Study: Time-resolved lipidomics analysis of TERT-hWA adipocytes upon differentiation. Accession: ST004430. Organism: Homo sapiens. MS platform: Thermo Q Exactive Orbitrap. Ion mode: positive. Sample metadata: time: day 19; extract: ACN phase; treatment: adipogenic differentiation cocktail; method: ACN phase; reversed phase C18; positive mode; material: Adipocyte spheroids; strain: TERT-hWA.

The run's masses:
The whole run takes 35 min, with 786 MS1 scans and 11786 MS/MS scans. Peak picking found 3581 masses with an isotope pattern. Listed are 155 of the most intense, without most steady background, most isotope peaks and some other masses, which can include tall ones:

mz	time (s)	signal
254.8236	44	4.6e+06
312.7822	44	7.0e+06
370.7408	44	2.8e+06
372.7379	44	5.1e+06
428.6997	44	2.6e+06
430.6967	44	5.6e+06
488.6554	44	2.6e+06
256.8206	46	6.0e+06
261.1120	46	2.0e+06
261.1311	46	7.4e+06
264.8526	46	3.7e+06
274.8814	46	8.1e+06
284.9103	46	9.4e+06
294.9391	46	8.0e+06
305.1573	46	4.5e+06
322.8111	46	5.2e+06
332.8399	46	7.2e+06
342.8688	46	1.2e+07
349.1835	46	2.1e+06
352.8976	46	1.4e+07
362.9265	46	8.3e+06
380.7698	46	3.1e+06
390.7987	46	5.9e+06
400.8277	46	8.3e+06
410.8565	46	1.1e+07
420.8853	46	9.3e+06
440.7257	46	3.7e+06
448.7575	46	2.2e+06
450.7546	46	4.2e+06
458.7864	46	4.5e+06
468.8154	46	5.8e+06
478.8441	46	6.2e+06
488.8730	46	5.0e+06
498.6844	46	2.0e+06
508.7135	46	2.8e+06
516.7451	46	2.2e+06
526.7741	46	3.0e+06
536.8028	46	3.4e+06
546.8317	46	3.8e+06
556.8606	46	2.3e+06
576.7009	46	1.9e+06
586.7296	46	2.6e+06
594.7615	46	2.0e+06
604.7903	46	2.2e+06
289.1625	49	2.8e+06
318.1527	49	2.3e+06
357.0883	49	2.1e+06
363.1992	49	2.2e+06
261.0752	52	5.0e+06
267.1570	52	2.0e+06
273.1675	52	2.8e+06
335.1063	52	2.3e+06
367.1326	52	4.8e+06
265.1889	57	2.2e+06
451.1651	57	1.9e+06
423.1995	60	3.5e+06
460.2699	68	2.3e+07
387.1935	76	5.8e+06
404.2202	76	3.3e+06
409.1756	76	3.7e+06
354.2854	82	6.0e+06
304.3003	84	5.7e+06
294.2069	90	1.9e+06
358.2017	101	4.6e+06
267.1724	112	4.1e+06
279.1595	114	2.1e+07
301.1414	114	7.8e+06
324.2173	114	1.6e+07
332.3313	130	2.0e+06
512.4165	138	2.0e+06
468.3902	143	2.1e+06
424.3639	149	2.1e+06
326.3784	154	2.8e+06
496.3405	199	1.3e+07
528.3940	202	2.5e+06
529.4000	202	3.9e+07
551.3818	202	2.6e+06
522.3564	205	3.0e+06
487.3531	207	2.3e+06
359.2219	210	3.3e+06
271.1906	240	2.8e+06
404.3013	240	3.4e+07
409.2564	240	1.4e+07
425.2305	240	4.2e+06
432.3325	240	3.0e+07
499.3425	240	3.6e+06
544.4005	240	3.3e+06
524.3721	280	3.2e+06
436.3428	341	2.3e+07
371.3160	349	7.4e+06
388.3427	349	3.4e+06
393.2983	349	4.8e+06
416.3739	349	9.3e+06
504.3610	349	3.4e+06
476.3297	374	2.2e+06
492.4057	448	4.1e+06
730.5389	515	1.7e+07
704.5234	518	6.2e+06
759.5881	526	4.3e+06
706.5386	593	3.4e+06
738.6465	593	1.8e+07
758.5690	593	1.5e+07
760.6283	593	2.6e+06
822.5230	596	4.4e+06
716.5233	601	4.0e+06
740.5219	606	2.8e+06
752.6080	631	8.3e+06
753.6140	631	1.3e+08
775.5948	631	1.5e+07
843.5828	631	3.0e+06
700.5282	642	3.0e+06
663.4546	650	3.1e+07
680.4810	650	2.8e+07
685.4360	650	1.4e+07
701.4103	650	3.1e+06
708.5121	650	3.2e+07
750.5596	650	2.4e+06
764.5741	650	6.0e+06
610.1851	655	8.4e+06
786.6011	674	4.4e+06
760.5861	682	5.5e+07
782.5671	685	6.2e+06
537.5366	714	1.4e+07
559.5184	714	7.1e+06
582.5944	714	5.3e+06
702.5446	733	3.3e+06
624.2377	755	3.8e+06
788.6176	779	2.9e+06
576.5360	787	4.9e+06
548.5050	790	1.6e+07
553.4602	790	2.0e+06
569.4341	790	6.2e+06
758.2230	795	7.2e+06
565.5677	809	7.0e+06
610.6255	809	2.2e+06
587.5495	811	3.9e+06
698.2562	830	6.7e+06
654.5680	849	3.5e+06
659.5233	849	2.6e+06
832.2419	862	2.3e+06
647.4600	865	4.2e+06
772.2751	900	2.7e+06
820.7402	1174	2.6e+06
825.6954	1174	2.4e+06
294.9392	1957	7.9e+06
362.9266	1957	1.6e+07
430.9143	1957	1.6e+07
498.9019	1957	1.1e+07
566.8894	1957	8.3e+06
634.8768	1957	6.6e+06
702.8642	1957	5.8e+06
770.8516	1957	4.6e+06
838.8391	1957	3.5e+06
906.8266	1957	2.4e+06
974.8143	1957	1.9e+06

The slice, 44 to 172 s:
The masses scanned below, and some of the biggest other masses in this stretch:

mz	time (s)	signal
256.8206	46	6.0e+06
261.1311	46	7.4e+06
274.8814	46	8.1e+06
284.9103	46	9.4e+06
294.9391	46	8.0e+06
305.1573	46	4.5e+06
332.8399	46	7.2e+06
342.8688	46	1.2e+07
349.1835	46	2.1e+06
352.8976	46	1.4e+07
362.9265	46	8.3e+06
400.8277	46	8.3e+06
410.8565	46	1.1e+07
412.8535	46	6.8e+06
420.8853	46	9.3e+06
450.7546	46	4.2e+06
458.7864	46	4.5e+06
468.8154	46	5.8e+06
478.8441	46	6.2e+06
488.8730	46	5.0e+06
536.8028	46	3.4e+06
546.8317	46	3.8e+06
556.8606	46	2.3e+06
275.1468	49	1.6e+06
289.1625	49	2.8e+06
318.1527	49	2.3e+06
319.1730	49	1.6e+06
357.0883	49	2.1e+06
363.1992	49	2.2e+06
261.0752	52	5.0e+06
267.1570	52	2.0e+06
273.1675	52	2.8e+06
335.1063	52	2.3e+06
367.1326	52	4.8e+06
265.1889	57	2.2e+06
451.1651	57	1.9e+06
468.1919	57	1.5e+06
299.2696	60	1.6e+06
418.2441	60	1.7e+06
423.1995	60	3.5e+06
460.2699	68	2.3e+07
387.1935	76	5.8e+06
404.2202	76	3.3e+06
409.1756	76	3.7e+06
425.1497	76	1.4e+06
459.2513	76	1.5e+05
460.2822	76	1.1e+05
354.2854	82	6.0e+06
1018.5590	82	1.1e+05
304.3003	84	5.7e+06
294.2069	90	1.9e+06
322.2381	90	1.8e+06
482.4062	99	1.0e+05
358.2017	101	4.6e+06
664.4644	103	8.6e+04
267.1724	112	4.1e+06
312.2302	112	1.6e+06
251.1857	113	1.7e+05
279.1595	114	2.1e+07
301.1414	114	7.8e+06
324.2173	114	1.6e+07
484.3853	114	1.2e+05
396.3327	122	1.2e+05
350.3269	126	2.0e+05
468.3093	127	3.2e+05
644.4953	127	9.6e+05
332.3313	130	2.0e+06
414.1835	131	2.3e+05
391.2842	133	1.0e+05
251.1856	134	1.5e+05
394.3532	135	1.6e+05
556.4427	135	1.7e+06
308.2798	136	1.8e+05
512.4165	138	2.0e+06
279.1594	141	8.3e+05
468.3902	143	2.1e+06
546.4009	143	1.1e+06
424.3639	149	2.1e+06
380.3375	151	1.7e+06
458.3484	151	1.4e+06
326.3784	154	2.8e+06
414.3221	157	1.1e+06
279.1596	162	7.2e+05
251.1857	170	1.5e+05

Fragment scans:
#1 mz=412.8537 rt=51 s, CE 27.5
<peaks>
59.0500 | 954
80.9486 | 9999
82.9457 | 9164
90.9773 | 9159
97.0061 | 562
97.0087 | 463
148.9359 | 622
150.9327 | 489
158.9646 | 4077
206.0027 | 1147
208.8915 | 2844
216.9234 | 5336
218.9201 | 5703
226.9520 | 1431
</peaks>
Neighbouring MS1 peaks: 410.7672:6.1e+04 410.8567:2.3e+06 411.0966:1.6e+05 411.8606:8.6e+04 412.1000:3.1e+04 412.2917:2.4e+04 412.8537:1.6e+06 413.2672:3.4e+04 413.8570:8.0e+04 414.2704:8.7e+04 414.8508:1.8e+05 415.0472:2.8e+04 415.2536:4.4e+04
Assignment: Likely inorganic or metal-containing ion.

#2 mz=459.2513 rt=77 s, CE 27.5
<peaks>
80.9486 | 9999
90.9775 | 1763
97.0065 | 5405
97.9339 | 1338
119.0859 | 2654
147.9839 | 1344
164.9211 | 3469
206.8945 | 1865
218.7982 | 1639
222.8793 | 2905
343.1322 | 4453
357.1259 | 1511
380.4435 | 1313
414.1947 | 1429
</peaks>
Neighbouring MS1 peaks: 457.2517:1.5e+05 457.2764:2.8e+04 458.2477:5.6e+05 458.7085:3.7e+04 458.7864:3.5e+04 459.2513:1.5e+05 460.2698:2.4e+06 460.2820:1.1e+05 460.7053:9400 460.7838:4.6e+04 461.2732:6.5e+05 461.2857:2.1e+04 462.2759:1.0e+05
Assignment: Losses from the precursor: C2H7N to 414.1947. By mass alone: 119.0859 C9H11+. Formula: undetermined. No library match.

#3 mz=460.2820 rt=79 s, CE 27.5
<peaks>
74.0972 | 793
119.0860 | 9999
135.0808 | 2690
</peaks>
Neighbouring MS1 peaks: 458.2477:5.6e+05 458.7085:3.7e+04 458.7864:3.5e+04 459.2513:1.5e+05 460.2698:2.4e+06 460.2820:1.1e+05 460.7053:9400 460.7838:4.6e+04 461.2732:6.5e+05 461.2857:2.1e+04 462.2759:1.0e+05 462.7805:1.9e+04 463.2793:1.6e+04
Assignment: By mass alone: 135.0808 C9H11O+, 119.0860 C9H11+. Formula candidates: C25H38N3O5+, score 0.20; C24H43ClNO5+, score 0.13. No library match. The spectrum may be mixed.

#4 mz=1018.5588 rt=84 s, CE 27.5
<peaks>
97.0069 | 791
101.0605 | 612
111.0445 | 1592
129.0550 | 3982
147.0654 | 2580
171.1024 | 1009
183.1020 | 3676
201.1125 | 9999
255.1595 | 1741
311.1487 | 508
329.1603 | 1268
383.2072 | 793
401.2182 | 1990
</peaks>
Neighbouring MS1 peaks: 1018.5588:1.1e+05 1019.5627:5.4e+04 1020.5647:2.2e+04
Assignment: C50H84NO20+; most likely C50H80O20 as [M+NH4]+. No structure assigned.
Candidates for C50H80O20 [M+NH4]+, with the chance of each:
O=C1CCCCC(=O)OCCCCOC(=O)CCCCC(=O)OCCCCOC(=O)CCCCC(=O)OCCCCOC(=O)CCCCC(=O)OCCCCOC(=O)CCCCC(=O)OCCCCO1 25%
other 75%
Fragment ions:
m/z 101.0605 C5H9O2+
m/z 111.0445 C6H7O2+
m/z 129.0550 C6H9O3+
m/z 147.0654 C6H11O4+
m/z 171.1024 C9H15O3+
m/z 183.1020 C10H15O3+
m/z 201.1125 C10H17O4+
m/z 255.1595 C14H23O4+
m/z 329.1603 C16H25O7+
m/z 383.2072 C20H31O7+
m/z 401.2182 C20H33O8+

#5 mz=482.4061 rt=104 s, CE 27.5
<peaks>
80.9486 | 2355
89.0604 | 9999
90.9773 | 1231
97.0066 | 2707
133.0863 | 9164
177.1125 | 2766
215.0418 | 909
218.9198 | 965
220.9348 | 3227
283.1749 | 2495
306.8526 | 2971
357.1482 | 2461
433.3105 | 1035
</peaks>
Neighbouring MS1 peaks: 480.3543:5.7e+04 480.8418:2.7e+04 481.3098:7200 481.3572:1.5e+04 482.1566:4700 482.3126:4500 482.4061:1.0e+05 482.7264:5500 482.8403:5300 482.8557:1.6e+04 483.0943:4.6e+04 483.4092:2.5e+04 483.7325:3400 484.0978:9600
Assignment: C25H56NO7+; most likely C25H52O7 as [M+NH4]+. No structure assigned. Class: Organooxygen compounds.
Candidates for C25H52O7 [M+NH4]+, with the chance of each:
CCCCCCCCCCCCCOCCOCCOCCOCCOCCOCCO 29%
CC(C)CCCCCCCCCCOCCOCCOCCOCCOCCOCCO 4%
CCCCCCCCCCCC(C)OCCOCCOCCOCCOCCOCCO (in silico) 4%
other 63%

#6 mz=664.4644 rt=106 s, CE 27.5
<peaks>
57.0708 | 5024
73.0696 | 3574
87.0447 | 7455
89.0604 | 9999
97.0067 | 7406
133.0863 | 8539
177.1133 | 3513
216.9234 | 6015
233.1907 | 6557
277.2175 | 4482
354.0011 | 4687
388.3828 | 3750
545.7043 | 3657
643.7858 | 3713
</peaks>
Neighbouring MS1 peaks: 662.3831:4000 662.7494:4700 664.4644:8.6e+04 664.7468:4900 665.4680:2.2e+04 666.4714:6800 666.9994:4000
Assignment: Best ion formula, uncertain: C34H66NO11+.

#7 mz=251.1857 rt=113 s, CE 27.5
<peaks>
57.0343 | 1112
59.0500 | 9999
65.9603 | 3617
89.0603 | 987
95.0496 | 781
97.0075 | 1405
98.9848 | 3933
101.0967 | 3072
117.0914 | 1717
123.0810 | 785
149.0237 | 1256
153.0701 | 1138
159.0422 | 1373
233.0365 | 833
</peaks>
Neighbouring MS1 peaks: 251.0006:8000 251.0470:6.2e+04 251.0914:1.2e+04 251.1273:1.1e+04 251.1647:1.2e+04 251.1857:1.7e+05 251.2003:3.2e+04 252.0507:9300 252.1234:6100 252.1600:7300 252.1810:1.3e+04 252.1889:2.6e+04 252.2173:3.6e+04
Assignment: C12H27O5+; most likely C12H26O5 as [M+H]+. No structure assigned.
Candidates for C12H26O5 [M+H]+, with the chance of each:
Tetrapropylene glycol, CC(O)COC(C)COC(C)COC(C)CO 31%
1-[2-[2-(2-hydroxypropoxy)propoxy]propoxy]propan-2-ol, CC(O)COCC(C)OCC(C)OCC(C)O 6%
3-[3-[3-(3-hydroxypropoxy)propoxy]propoxy]propan-1-ol, OCCCOCCCOCCCOCCCO 5%
CC(O)COC(C)COCC(C)OCC(C)O 3%
other 55%
Fragment ions:
m/z 57.0343 C3H5O+
m/z 59.0500 C3H7O+
m/z 89.0603 C4H9O2+
m/z 95.0496 C6H7O+
m/z 101.0967 C6H13O+
m/z 117.0914 C6H13O2+
m/z 123.0810 C8H11O+

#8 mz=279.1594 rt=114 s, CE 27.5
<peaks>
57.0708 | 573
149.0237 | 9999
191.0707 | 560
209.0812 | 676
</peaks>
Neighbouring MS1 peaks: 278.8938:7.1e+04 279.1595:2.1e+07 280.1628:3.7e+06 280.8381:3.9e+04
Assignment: C16H23O4+; most likely C16H22O4 as [M+H]+. No structure assigned. Class: Benzene and substituted derivatives.
Candidates for C16H22O4 [M+H]+, with the chance of each:
2-O-pentan-2-yl 1-O-propyl benzene-1,2-dicarboxylate, CCCOC(=O)c1ccccc1C(=O)OC(C)CCC 6%
Dibutyl phthalate, CCCCOC(=O)c1ccccc1C(=O)OCCCC 4%
Diisobutyl phthalate, CC(C)COC(=O)c1ccccc1C(=O)OCC(C)C 3%
other 87%
Fragment ions:
m/z 57.0708 C4H9+
m/z 149.0237 C8H5O3+
m/z 191.0707 C11H11O3+
m/z 209.0812 C11H13O4+

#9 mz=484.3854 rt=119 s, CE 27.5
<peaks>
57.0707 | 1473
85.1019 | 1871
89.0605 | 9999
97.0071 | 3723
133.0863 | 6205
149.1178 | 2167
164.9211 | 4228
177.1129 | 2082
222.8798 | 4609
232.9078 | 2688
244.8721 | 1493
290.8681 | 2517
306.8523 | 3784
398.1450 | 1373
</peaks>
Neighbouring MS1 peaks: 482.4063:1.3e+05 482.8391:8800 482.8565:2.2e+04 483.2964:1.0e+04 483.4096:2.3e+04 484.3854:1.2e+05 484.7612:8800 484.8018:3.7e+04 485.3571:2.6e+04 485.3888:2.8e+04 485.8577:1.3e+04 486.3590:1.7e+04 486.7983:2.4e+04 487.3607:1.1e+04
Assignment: Best ion formula, uncertain: C24H54NO8+. Some main peaks are unassigned, so the spectrum may be mixed.

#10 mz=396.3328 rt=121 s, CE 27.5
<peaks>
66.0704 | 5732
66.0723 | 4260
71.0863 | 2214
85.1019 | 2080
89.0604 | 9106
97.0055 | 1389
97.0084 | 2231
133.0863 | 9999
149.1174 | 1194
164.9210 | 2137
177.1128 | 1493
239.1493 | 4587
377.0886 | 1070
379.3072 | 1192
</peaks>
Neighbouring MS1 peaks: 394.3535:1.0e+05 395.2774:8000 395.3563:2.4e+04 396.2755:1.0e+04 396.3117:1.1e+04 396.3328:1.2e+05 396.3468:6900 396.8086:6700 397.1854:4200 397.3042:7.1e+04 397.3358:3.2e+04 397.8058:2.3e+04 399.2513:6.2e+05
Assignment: Best ion formula, uncertain: C20H46NO6+.
Candidates for C20H42O6 [M+NH4]+, with the chance of each:
2-[2-[2-[2-(2-decoxyethoxy)ethoxy]ethoxy]ethoxy]ethanol, CCCCCCCCCCOCCOCCOCCOCCOCCO 43%
other 57%
Fragment ions:
m/z 71.0863 C5H11+
m/z 85.1019 C6H13+
m/z 89.0604 C4H9O2+
m/z 133.0863 C6H13O3+
m/z 149.1174 C7H17O3+
m/z 177.1128 C8H17O4+
m/z 239.1493 C10H23O6+
m/z 379.3072 C20H43O6+

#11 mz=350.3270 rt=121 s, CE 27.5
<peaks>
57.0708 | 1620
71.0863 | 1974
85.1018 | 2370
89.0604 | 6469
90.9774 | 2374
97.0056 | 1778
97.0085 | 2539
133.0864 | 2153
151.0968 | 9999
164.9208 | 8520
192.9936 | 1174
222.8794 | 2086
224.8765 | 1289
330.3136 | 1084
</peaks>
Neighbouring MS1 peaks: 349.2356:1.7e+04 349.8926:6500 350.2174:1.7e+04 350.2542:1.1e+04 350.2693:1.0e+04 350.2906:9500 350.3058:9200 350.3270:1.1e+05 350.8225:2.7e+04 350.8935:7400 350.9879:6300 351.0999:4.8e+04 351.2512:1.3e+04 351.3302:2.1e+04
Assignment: C19H44NO4+; most likely C19H40O4 as [M+NH4]+. No structure assigned.
Candidates for C19H40O4 [M+NH4]+, with the chance of each:
2-[2-(2-tridecoxyethoxy)ethoxy]ethanol, CCCCCCCCCCCCCOCCOCCOCCO 49%
2-[2-(2-tridecan-2-yloxyethoxy)ethoxy]ethanol, CCCCCCCCCCCC(C)OCCOCCOCCO 5%
other 46%
Fragment ions:
m/z 57.0708 C4H9+
m/z 71.0863 C5H11+
m/z 85.1018 C6H13+
m/z 151.0968 C6H15O4+

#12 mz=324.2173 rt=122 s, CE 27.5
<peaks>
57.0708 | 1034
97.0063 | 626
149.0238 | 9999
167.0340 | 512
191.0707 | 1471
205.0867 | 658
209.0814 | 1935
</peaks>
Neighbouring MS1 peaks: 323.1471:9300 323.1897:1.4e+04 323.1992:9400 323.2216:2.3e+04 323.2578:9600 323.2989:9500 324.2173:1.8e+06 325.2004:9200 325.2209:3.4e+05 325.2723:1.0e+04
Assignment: C18H30NO4+; most likely C18H26O4 as [M+NH4]+. No structure assigned.
Fragment ions:
m/z 57.0708 C4H9+
m/z 149.0238 C8H5O3+
m/z 167.0340 C8H7O4+
m/z 209.0814 C11H13O4+

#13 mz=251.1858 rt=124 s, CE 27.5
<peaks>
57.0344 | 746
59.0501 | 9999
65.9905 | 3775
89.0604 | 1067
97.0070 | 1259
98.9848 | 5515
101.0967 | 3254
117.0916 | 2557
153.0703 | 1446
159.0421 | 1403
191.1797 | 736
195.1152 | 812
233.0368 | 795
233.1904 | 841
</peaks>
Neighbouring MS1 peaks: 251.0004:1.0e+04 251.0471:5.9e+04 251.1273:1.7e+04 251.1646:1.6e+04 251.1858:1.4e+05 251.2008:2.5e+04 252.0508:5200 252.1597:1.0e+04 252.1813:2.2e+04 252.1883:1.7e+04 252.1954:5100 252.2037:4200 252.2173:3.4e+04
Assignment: C12H27O5+; most likely C12H26O5 as [M+H]+. No structure assigned. Class: Organooxygen compounds.
Candidates for C12H26O5 [M+H]+, with the chance of each:
Tetrapropylene glycol, CC(O)COC(C)COC(C)COC(C)CO 31%
1-[2-[2-(2-hydroxypropoxy)propoxy]propoxy]propan-2-ol, CC(O)COCC(C)OCC(C)OCC(C)O 6%
3-[3-[3-(3-hydroxypropoxy)propoxy]propoxy]propan-1-ol, OCCCOCCCOCCCOCCCO 5%
CC(O)COC(C)COCC(C)OCC(C)O 3%
other 55%
Fragment ions:
m/z 57.0344 C3H5O+
m/z 59.0501 C3H7O+
m/z 89.0604 C4H9O2+
m/z 101.0967 C6H13O+
m/z 117.0916 C6H13O2+

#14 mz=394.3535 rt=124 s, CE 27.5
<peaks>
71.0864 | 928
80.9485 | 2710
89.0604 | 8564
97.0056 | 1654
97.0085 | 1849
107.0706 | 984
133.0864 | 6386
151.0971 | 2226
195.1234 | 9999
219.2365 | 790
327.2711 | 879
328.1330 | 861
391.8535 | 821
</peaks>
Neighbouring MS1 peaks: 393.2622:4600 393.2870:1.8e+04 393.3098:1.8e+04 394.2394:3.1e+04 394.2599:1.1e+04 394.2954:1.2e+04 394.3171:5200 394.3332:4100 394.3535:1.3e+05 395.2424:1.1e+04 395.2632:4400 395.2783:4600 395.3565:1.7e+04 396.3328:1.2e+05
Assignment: C21H48NO5+; most likely C21H44O5 as [M+NH4]+. No structure assigned. Class: Organooxygen compounds.
Candidates for C21H44O5 [M+NH4]+, with the chance of each:
2-[2-[2-(2-tridecoxyethoxy)ethoxy]ethoxy]ethanol, CCCCCCCCCCCCCOCCOCCOCCOCCO 13%
2-[2-[2-(2-tridecan-7-yloxyethoxy)ethoxy]ethoxy]ethanol, CCCCCCC(CCCCCC)OCCOCCOCCOCCO 6%
CCCCCCCCCCCC(C)OCCOCCOCCOCCO (in silico) 4%
other 77%
Fragment ions:
m/z 71.0864 C5H11+
m/z 107.0706 C4H11O3+
m/z 151.0971 C6H15O4+
m/z 195.1234 C8H19O5+

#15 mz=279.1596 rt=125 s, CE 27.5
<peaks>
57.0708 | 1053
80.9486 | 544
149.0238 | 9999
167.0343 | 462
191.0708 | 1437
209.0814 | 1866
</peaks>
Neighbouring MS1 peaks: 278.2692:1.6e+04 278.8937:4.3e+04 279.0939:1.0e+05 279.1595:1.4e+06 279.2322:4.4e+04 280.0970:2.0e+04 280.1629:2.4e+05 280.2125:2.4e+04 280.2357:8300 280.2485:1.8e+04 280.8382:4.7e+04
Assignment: C16H23O4+; most likely C16H22O4 as [M+H]+. No structure assigned. Class: Benzene and substituted derivatives.
Candidates for C16H22O4 [M+H]+, with the chance of each:
2-O-pentan-2-yl 1-O-propyl benzene-1,2-dicarboxylate, CCCOC(=O)c1ccccc1C(=O)OC(C)CCC 6%
Dibutyl phthalate, CCCCOC(=O)c1ccccc1C(=O)OCCCC 4%
Diisobutyl phthalate, CC(C)COC(=O)c1ccccc1C(=O)OCC(C)C 3%
other 87%
Fragment ions:
m/z 57.0708 C4H9+
m/z 149.0238 C8H5O3+
m/z 167.0343 C8H7O4+
m/z 191.0708 C11H11O3+
m/z 209.0814 C11H13O4+

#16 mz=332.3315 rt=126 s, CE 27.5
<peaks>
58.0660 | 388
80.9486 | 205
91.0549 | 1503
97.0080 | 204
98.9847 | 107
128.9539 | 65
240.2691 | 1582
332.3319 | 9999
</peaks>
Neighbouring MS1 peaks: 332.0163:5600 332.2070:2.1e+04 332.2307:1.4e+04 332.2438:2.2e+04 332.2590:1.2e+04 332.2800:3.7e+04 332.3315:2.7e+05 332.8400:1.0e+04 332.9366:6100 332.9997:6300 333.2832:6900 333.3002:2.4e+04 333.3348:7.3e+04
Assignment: [M]+ of C23H42N: Benzyl-dimethyl-tetradecylammonium, CCCCCCCCCCCCCC[N+](C)(C)Cc1ccccc1, or an isomer much like it. Class: Benzene and substituted derivatives.
Fragment ions:
m/z 58.0660 C3H8N+
m/z 91.0549 C7H7+
m/z 240.2691 C16H34N+
m/z 332.3319 precursor

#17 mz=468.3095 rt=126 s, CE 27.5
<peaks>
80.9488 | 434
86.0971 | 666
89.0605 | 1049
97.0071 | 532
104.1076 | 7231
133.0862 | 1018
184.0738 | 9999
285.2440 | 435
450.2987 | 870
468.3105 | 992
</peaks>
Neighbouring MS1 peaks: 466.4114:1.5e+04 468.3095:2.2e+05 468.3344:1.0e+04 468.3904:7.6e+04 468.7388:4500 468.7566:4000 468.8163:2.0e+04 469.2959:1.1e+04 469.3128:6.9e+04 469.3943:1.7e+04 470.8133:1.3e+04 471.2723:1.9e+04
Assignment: LPC 14:0, C22H46NO7P, [M+H]+; lysophosphatidylcholine by its class-specific fragments.
Fragment ions:
m/z 86.0971 C5H12N+
m/z 89.0605 C4H9O2+
m/z 104.1076 C5H14NO+
m/z 133.0862 C6H13O3+
m/z 184.0738 C5H15NO4P+
m/z 285.2440 C17H33O3+
m/z 450.2987 C22H45NO6P+
m/z 468.3105 precursor

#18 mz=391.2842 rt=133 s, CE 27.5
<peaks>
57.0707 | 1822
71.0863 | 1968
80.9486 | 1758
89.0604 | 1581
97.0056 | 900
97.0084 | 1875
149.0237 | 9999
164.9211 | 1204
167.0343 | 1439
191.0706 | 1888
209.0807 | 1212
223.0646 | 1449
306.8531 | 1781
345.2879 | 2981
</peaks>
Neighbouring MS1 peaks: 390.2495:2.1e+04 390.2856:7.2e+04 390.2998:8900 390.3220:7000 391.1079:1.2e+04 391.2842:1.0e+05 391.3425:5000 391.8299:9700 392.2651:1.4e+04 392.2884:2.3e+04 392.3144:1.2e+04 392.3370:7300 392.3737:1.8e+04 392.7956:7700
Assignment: Best ion formula, uncertain: C24H39O4+.
Fragment ions:
m/z 57.0707 C4H9+
m/z 71.0863 C5H11+
m/z 149.0237 C8H5O3+
m/z 167.0343 C8H7O4+
m/z 191.0706 C11H11O3+
m/z 209.0807 C11H13O4+

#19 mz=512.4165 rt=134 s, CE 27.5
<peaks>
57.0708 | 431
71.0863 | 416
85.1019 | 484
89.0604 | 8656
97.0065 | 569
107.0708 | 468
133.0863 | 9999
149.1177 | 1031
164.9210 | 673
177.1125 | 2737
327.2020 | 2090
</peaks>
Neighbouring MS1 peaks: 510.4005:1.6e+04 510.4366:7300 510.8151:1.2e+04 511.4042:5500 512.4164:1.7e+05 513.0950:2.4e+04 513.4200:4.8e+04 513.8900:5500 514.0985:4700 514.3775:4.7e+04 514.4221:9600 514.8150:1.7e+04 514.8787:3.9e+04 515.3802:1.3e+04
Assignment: C26H58NO8+; most likely C26H54O8 as [M+NH4]+. No structure assigned. Class: Organooxygen compounds.
Candidates for C26H54O8 [M+NH4]+, with the chance of each:
Dodecylheptaglycol, CCCCCCCCCCCCOCCOCCOCCOCCOCCOCCOCCO 32%
CCCCCCCCCCC(C)OCCOCCOCCOCCOCCOCCOCCO (in silico) 4%
other 64%
Fragment ions:
m/z 57.0708 C4H9+
m/z 71.0863 C5H11+
m/z 85.1019 C6H13+
m/z 89.0604 C4H9O2+
m/z 107.0708 C4H11O3+
m/z 133.0863 C6H13O3+
m/z 149.1177 C7H17O3+
m/z 177.1125 C8H17O4+
m/z 327.2020 C14H31O8+

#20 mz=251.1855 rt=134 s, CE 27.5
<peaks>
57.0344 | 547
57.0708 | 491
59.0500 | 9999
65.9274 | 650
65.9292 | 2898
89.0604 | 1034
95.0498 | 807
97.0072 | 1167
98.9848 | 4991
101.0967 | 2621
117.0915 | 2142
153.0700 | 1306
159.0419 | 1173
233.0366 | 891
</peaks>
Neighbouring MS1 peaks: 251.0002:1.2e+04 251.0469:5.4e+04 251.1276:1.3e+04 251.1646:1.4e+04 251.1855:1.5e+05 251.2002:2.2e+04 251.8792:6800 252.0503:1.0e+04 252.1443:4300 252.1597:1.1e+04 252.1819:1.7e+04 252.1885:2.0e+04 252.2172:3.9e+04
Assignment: C12H27O5+; most likely C12H26O5 as [M+H]+. No structure assigned. Class: Organooxygen compounds.
Candidates for C12H26O5 [M+H]+, with the chance of each:
Tetrapropylene glycol, CC(O)COC(C)COC(C)COC(C)CO 31%
1-[2-[2-(2-hydroxypropoxy)propoxy]propoxy]propan-2-ol, CC(O)COCC(C)OCC(C)OCC(C)O 6%
3-[3-[3-(3-hydroxypropoxy)propoxy]propoxy]propan-1-ol, OCCCOCCCOCCCOCCCO 5%
CC(O)COC(C)COCC(C)OCC(C)O 3%
other 55%
Fragment ions:
m/z 57.0344 C3H5O+
m/z 57.0708 C4H9+
m/z 59.0500 C3H7O+
m/z 89.0604 C4H9O2+
m/z 95.0498 C6H7O+
m/z 101.0967 C6H13O+
m/z 117.0915 C6H13O2+

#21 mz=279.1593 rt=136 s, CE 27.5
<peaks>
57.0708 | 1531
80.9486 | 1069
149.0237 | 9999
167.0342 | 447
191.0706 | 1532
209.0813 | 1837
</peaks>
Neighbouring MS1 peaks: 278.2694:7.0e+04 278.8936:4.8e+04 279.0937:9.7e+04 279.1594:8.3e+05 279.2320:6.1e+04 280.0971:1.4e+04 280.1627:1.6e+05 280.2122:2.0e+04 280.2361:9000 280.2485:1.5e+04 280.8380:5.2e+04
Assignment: C16H23O4+; most likely C16H22O4 as [M+H]+. No structure assigned. Class: Benzene and substituted derivatives.
Candidates for C16H22O4 [M+H]+, with the chance of each:
2-O-pentan-2-yl 1-O-propyl benzene-1,2-dicarboxylate, CCCOC(=O)c1ccccc1C(=O)OC(C)CCC 6%
Dibutyl phthalate, CCCCOC(=O)c1ccccc1C(=O)OCCCC 4%
Diisobutyl phthalate, CC(C)COC(=O)c1ccccc1C(=O)OCC(C)C 3%
other 87%
Fragment ions:
m/z 57.0708 C4H9+
m/z 149.0237 C8H5O3+
m/z 167.0342 C8H7O4+
m/z 191.0706 C11H11O3+
m/z 209.0813 C11H13O4+

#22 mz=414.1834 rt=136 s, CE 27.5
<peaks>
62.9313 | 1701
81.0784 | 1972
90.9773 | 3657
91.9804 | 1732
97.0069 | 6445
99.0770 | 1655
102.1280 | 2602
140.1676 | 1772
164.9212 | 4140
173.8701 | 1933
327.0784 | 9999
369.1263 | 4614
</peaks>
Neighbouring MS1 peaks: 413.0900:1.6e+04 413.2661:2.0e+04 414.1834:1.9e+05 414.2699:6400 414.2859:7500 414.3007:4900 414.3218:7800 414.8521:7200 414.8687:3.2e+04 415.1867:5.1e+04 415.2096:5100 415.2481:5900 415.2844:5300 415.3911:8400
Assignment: Losses from the precursor: C2H7N to 369.1263. By mass alone: 102.1280 C6H16N+. Formula: undetermined. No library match.

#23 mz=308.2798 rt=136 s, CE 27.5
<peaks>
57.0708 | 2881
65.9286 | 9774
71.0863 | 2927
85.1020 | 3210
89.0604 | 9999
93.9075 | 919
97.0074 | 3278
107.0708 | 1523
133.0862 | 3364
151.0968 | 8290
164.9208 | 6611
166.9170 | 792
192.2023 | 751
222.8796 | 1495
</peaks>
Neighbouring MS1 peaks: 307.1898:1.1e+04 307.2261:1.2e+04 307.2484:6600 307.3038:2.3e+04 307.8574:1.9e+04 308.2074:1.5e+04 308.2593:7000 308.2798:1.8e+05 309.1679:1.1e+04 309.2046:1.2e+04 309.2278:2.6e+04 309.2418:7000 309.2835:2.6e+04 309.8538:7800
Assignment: C16H38NO4+; most likely C16H34O4 as [M+NH4]+. No structure assigned.
Candidates for C16H34O4 [M+NH4]+, with the chance of each:
2-[2-(2-decoxyethoxy)ethoxy]ethanol, CCCCCCCCCCOCCOCCOCCO 21%
2-[2-(2-decan-2-yloxyethoxy)ethoxy]ethanol, CCCCCCCCC(C)OCCOCCOCCO 16%
2-[2-[2-(3-methylnonoxy)ethoxy]ethoxy]ethanol, CCCCCCC(C)CCOCCOCCOCCO 3%
2-[2-(2-decan-3-yloxyethoxy)ethoxy]ethanol, CCCCCCCC(CC)OCCOCCOCCO 3%
other 57%
Fragment ions:
m/z 57.0708 C4H9+
m/z 71.0863 C5H11+
m/z 85.1020 C6H13+
m/z 107.0708 C4H11O3+
m/z 151.0968 C6H15O4+

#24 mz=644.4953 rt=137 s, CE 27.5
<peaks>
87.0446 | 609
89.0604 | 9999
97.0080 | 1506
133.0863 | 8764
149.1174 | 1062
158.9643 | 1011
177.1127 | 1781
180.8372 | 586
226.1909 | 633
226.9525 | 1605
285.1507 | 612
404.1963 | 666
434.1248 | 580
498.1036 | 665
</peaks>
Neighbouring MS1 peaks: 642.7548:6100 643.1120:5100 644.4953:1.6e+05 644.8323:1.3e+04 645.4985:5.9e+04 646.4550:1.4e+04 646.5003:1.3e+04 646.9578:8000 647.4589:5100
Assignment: [M+NH4]+ of C32H66O11; a weak lead is CCCCCCCCCCCCOCCOCCOCCOCCOCCOCCOCCOCCOCCOCCO or something close to it. Class: Organooxygen compounds.
Candidates for C32H66O11 [M+NH4]+, with the chance of each:
CCCCCCCCCCCCOCCOCCOCCOCCOCCOCCOCCOCCOCCOCCO 44%
other 56%
Fragment ions:
m/z 87.0446 C4H7O2+
m/z 89.0604 C4H9O2+
m/z 133.0863 C6H13O3+
m/z 149.1174 C7H17O3+
m/z 177.1127 C8H17O4+

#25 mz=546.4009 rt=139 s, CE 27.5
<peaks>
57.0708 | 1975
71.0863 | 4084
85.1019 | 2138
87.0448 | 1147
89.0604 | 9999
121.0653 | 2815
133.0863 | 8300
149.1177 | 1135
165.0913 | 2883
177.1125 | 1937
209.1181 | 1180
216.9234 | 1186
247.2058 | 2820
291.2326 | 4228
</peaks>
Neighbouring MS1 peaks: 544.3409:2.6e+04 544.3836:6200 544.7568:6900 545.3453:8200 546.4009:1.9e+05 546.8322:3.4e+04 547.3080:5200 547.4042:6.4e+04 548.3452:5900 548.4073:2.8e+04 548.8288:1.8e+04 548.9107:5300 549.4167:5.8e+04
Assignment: C29H56NO8+; most likely C29H52O8 as [M+NH4]+. No structure assigned. Class: Phenol ethers.
Candidates for C29H52O8 [M+NH4]+, with the chance of each:
CCCCCCCCCc1ccc(OCCOCCOCCOCCOCCOCCOCCO)cc1 49%
CCCCCCC(C)(C)c1ccc(OCCOCCOCCOCCOCCOCCOCCO)cc1 6%
CCC(C)CCC(CC)c1ccc(OCCOCCOCCOCCOCCOCCOCCO)cc1 5%
CC(C)CCCCCCc1ccc(OCCOCCOCCOCCOCCOCCOCCO)cc1 3%
other 37%
Fragment ions:
m/z 57.0708 C4H9+
m/z 71.0863 C5H11+
m/z 85.1019 C6H13+
m/z 87.0448 C4H7O2+
m/z 121.0653 C8H9O+
m/z 149.1177 C7H17O3+
m/z 165.0913 C10H13O2+
m/z 209.1181 C12H17O3+
m/z 247.2058 C17H27O+
m/z 291.2326 C19H31O2+

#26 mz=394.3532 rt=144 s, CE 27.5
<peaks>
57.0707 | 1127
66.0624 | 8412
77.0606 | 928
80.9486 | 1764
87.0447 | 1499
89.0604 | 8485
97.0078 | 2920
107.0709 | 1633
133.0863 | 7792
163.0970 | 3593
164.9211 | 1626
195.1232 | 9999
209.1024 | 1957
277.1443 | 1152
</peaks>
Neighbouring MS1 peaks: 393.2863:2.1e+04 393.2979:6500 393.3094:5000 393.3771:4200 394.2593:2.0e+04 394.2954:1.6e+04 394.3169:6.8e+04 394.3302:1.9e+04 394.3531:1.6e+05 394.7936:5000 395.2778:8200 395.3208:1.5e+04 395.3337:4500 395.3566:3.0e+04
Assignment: C21H48NO5+; most likely C21H44O5 as [M+NH4]+. No structure assigned. Class: Organooxygen compounds.
Fragment ions:
m/z 57.0707 C4H9+
m/z 77.0606 C3H9O2+
m/z 87.0447 C4H7O2+
m/z 107.0709 C4H11O3+
m/z 163.0970 C7H15O4+
m/z 195.1232 C8H19O5+

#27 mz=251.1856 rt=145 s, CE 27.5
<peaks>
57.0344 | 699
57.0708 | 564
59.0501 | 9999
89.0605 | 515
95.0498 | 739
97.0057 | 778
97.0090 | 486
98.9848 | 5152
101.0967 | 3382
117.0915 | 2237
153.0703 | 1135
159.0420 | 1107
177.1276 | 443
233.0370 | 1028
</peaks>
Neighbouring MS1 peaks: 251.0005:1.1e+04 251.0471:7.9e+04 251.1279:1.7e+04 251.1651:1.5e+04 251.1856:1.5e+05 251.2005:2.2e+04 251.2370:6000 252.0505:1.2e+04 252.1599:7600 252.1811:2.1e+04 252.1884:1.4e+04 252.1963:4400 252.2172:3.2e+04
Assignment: C12H27O5+; most likely C12H26O5 as [M+H]+. No structure assigned. Class: Organooxygen compounds.
Candidates for C12H26O5 [M+H]+, with the chance of each:
Tetrapropylene glycol, CC(O)COC(C)COC(C)COC(C)CO 31%
1-[2-[2-(2-hydroxypropoxy)propoxy]propoxy]propan-2-ol, CC(O)COCC(C)OCC(C)OCC(C)O 6%
3-[3-[3-(3-hydroxypropoxy)propoxy]propoxy]propan-1-ol, OCCCOCCCOCCCOCCCO 5%
CC(O)COC(C)COCC(C)OCC(C)O 3%
other 55%
Fragment ions:
m/z 57.0344 C3H5O+
m/z 57.0708 C4H9+
m/z 59.0501 C3H7O+
m/z 89.0605 C4H9O2+
m/z 95.0498 C6H7O+
m/z 101.0967 C6H13O+
m/z 117.0915 C6H13O2+

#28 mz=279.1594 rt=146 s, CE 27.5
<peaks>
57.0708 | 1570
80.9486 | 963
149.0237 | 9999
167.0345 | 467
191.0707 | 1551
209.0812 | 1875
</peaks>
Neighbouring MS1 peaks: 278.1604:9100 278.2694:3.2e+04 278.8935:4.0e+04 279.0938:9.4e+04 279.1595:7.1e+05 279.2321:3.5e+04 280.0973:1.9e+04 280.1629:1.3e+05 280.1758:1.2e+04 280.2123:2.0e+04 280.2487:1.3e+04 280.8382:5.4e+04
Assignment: C16H23O4+; most likely C16H22O4 as [M+H]+. No structure assigned. Class: Benzene and substituted derivatives.
Candidates for C16H22O4 [M+H]+, with the chance of each:
2-O-pentan-2-yl 1-O-propyl benzene-1,2-dicarboxylate, CCCOC(=O)c1ccccc1C(=O)OC(C)CCC 6%
Dibutyl phthalate, CCCCOC(=O)c1ccccc1C(=O)OCCCC 4%
Diisobutyl phthalate, CC(C)COC(=O)c1ccccc1C(=O)OCC(C)C 3%
other 87%
Fragment ions:
m/z 57.0708 C4H9+
m/z 149.0237 C8H5O3+
m/z 167.0345 C8H7O4+
m/z 191.0707 C11H11O3+
m/z 209.0812 C11H13O4+

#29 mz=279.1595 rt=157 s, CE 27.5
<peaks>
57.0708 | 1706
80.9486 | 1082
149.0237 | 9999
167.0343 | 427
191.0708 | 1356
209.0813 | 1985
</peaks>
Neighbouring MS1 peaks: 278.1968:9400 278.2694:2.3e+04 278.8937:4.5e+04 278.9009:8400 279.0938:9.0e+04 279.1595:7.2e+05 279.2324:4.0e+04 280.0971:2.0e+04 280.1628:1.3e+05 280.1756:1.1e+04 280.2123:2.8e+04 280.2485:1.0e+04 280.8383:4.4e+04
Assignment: C16H23O4+; most likely C16H22O4 as [M+H]+. No structure assigned.
Candidates for C16H22O4 [M+H]+, with the chance of each:
2-O-pentan-2-yl 1-O-propyl benzene-1,2-dicarboxylate, CCCOC(=O)c1ccccc1C(=O)OC(C)CCC 6%
Dibutyl phthalate, CCCCOC(=O)c1ccccc1C(=O)OCCCC 4%
Diisobutyl phthalate, CC(C)COC(=O)c1ccccc1C(=O)OCC(C)C 3%
other 87%
Fragment ions:
m/z 57.0708 C4H9+
m/z 149.0237 C8H5O3+
m/z 167.0343 C8H7O4+
m/z 191.0708 C11H11O3+
m/z 209.0813 C11H13O4+

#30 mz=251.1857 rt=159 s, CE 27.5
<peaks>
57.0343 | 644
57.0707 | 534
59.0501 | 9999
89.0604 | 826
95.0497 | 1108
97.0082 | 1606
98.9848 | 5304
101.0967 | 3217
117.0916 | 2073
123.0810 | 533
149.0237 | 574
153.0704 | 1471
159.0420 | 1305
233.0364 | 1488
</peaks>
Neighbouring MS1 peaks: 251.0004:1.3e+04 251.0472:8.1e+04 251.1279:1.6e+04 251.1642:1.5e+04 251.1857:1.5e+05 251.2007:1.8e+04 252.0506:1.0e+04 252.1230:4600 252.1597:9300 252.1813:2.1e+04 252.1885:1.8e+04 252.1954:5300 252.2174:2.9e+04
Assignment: C12H27O5+; most likely C12H26O5 as [M+H]+. No structure assigned. Class: Organooxygen compounds.
Candidates for C12H26O5 [M+H]+, with the chance of each:
Tetrapropylene glycol, CC(O)COC(C)COC(C)COC(C)CO 31%
1-[2-[2-(2-hydroxypropoxy)propoxy]propoxy]propan-2-ol, CC(O)COCC(C)OCC(C)OCC(C)O 6%
3-[3-[3-(3-hydroxypropoxy)propoxy]propoxy]propan-1-ol, OCCCOCCCOCCCOCCCO 5%
CC(O)COC(C)COCC(C)OCC(C)O 3%
other 55%
Fragment ions:
m/z 57.0343 C3H5O+
m/z 57.0707 C4H9+
m/z 59.0501 C3H7O+
m/z 89.0604 C4H9O2+
m/z 95.0497 C6H7O+
m/z 101.0967 C6H13O+
m/z 117.0916 C6H13O2+
m/z 123.0810 C8H11O+

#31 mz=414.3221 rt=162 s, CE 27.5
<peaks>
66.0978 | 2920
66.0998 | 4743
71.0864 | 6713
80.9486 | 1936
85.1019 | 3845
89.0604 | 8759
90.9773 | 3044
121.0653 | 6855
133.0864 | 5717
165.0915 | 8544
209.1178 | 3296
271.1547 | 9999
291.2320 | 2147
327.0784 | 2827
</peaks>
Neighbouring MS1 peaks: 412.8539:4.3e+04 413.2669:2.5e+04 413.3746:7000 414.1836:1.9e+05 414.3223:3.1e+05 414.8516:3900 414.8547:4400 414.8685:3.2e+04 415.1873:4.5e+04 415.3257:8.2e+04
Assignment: C23H44NO5+; most likely C23H40O5 as [M+NH4]+. No structure assigned.
Fragment ions:
m/z 71.0864 C5H11+
m/z 85.1019 C6H13+
m/z 121.0653 C8H9O+
m/z 165.0915 C10H13O2+
m/z 209.1178 C12H17O3+
m/z 271.1547 C14H23O5+

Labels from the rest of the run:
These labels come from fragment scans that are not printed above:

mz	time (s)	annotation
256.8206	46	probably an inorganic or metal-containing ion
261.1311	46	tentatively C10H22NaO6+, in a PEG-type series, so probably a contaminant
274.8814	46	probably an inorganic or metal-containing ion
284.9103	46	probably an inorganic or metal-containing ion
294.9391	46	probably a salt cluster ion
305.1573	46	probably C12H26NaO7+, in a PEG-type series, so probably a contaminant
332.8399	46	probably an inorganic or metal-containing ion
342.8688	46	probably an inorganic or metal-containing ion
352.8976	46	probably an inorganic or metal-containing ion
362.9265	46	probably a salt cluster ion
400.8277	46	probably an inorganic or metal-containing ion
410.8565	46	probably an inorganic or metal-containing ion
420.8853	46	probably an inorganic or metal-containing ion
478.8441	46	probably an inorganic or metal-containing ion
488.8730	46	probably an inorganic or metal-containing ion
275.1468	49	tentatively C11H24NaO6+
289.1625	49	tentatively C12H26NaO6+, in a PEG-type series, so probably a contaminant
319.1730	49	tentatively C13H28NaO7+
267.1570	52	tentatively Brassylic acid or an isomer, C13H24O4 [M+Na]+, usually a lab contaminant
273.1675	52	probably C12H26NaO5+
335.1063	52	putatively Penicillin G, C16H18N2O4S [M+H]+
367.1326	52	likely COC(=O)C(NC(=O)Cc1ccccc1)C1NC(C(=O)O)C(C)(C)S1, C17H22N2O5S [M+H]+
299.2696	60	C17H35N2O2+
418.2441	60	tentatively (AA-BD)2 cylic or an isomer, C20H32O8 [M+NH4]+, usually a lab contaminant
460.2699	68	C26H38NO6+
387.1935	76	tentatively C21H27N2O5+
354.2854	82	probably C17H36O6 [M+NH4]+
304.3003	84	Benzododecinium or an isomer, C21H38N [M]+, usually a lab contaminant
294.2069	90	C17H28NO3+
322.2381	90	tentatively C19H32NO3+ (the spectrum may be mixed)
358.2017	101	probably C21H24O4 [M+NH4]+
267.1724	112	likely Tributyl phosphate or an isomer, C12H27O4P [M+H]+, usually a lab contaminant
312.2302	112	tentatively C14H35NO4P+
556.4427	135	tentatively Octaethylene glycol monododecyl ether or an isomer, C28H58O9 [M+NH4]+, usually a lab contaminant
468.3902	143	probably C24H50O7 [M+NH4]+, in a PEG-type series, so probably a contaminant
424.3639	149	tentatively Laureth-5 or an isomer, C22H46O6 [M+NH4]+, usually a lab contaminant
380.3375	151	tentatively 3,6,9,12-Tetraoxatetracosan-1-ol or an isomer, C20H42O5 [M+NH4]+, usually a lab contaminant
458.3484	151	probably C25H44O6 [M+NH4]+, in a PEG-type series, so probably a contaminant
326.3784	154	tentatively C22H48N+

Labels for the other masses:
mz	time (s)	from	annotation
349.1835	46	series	likely an ethoxylated polymer, one of a series with steps of C2H4O
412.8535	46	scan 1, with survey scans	probably an isotope peak of 410.8565
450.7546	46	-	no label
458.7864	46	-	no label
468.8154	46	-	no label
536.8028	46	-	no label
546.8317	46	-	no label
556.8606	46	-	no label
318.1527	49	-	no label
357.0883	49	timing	probably [M+Na]+ of the molecule that gives 335.1063 (putatively Penicillin G)
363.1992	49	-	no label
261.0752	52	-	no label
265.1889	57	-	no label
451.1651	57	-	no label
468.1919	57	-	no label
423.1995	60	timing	probably [M+Na]+ of the molecule that gives 418.2441 (tentatively (AA-BD)2 cylic or an isomer), usually a lab contaminant
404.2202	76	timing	probably [M+NH4]+ of the molecule that gives 387.1935 (tentatively C21H26N2O5)
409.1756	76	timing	probably [M+Na]+ of the molecule that gives 387.1935 (tentatively C21H26N2O5)
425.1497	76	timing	probably [M+K]+ of the molecule that gives 387.1935 (tentatively C21H26N2O5)
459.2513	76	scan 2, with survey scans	probably an isotope peak of 457.2518
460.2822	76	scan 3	no label
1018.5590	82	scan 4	probably C50H80O20 [M+NH4]+
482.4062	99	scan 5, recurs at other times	probably C25H52O7 [M+NH4]+ (perhaps background, or a peak's tail)
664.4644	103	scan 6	tentatively C34H66NO11+
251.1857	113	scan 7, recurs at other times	probably C12H26O5 [M+H]+ (perhaps background, or a peak's tail)
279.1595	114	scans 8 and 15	probably C16H22O4 [M+H]+
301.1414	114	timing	probably [M+Na]+ of the molecule that gives 279.1595 (C16H22O4)
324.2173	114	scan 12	probably C18H26O4 [M+NH4]+
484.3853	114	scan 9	tentatively C24H54NO8+ (the spectrum may be mixed)
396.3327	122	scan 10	tentatively C20H46NO6+
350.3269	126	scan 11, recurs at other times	probably C19H40O4 [M+NH4]+ (perhaps background, or a peak's tail)
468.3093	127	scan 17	LPC 14:0, C22H46NO7P [M+H]+
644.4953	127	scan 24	tentatively CCCCCCCCCCCCOCCOCCOCCOCCOCCOCCOCCOCCOCCOCCO or an isomer, C32H66O11 [M+NH4]+, usually a lab contaminant
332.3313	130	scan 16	Benzyl-dimethyl-tetradecylammonium or an isomer, C23H42N [M]+, usually a lab contaminant
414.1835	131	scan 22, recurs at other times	no label (perhaps background, or a peak's tail)
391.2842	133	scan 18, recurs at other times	tentatively C24H39O4+ (perhaps background, or a peak's tail)
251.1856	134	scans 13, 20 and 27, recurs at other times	probably C12H26O5 [M+H]+ (perhaps background, or a peak's tail)
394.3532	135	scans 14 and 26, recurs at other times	probably C21H44O5 [M+NH4]+ (perhaps background, or a peak's tail)
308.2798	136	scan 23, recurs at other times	probably C16H34O4 [M+NH4]+ (perhaps background, or a peak's tail)
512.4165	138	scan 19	probably C26H54O8 [M+NH4]+, in a PEG-type series, so probably a contaminant
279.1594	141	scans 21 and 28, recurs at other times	probably C16H22O4 [M+H]+ (perhaps background, or a peak's tail)
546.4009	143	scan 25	probably C29H52O8 [M+NH4]+, in a PEG-type series, so probably a contaminant
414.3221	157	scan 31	probably C23H40O5 [M+NH4]+, in a PEG-type series, so probably a contaminant
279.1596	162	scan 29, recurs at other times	probably C16H22O4 [M+H]+ (perhaps background, or a peak's tail)
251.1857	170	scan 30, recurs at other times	probably C12H26O5 [M+H]+ (perhaps background, or a peak's tail)

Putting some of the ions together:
- At 52 s, 2 masses probably come from one molecule, putatively Penicillin G (C16H18N2O4S): 335.1063 [M+H]+ and 357.0883 [M+Na]+.
- At 60 s, 2 masses probably come from one molecule, tentatively (AA-BD)2 cylic or an isomer (C20H32O8), usually a lab contaminant: 418.2441 [M+NH4]+ and 423.1995 [M+Na]+.
- At 76 s, 4 masses probably come from one molecule, C21H26N2O5: 387.1935 [M+H]+, 409.1756 [M+Na]+, 404.2202 [M+NH4]+ and 425.1497 [M+K]+.
- At 114 s, 2 masses probably come from one molecule, C16H22O4: 279.1595 [M+H]+ and 301.1414 [M+Na]+.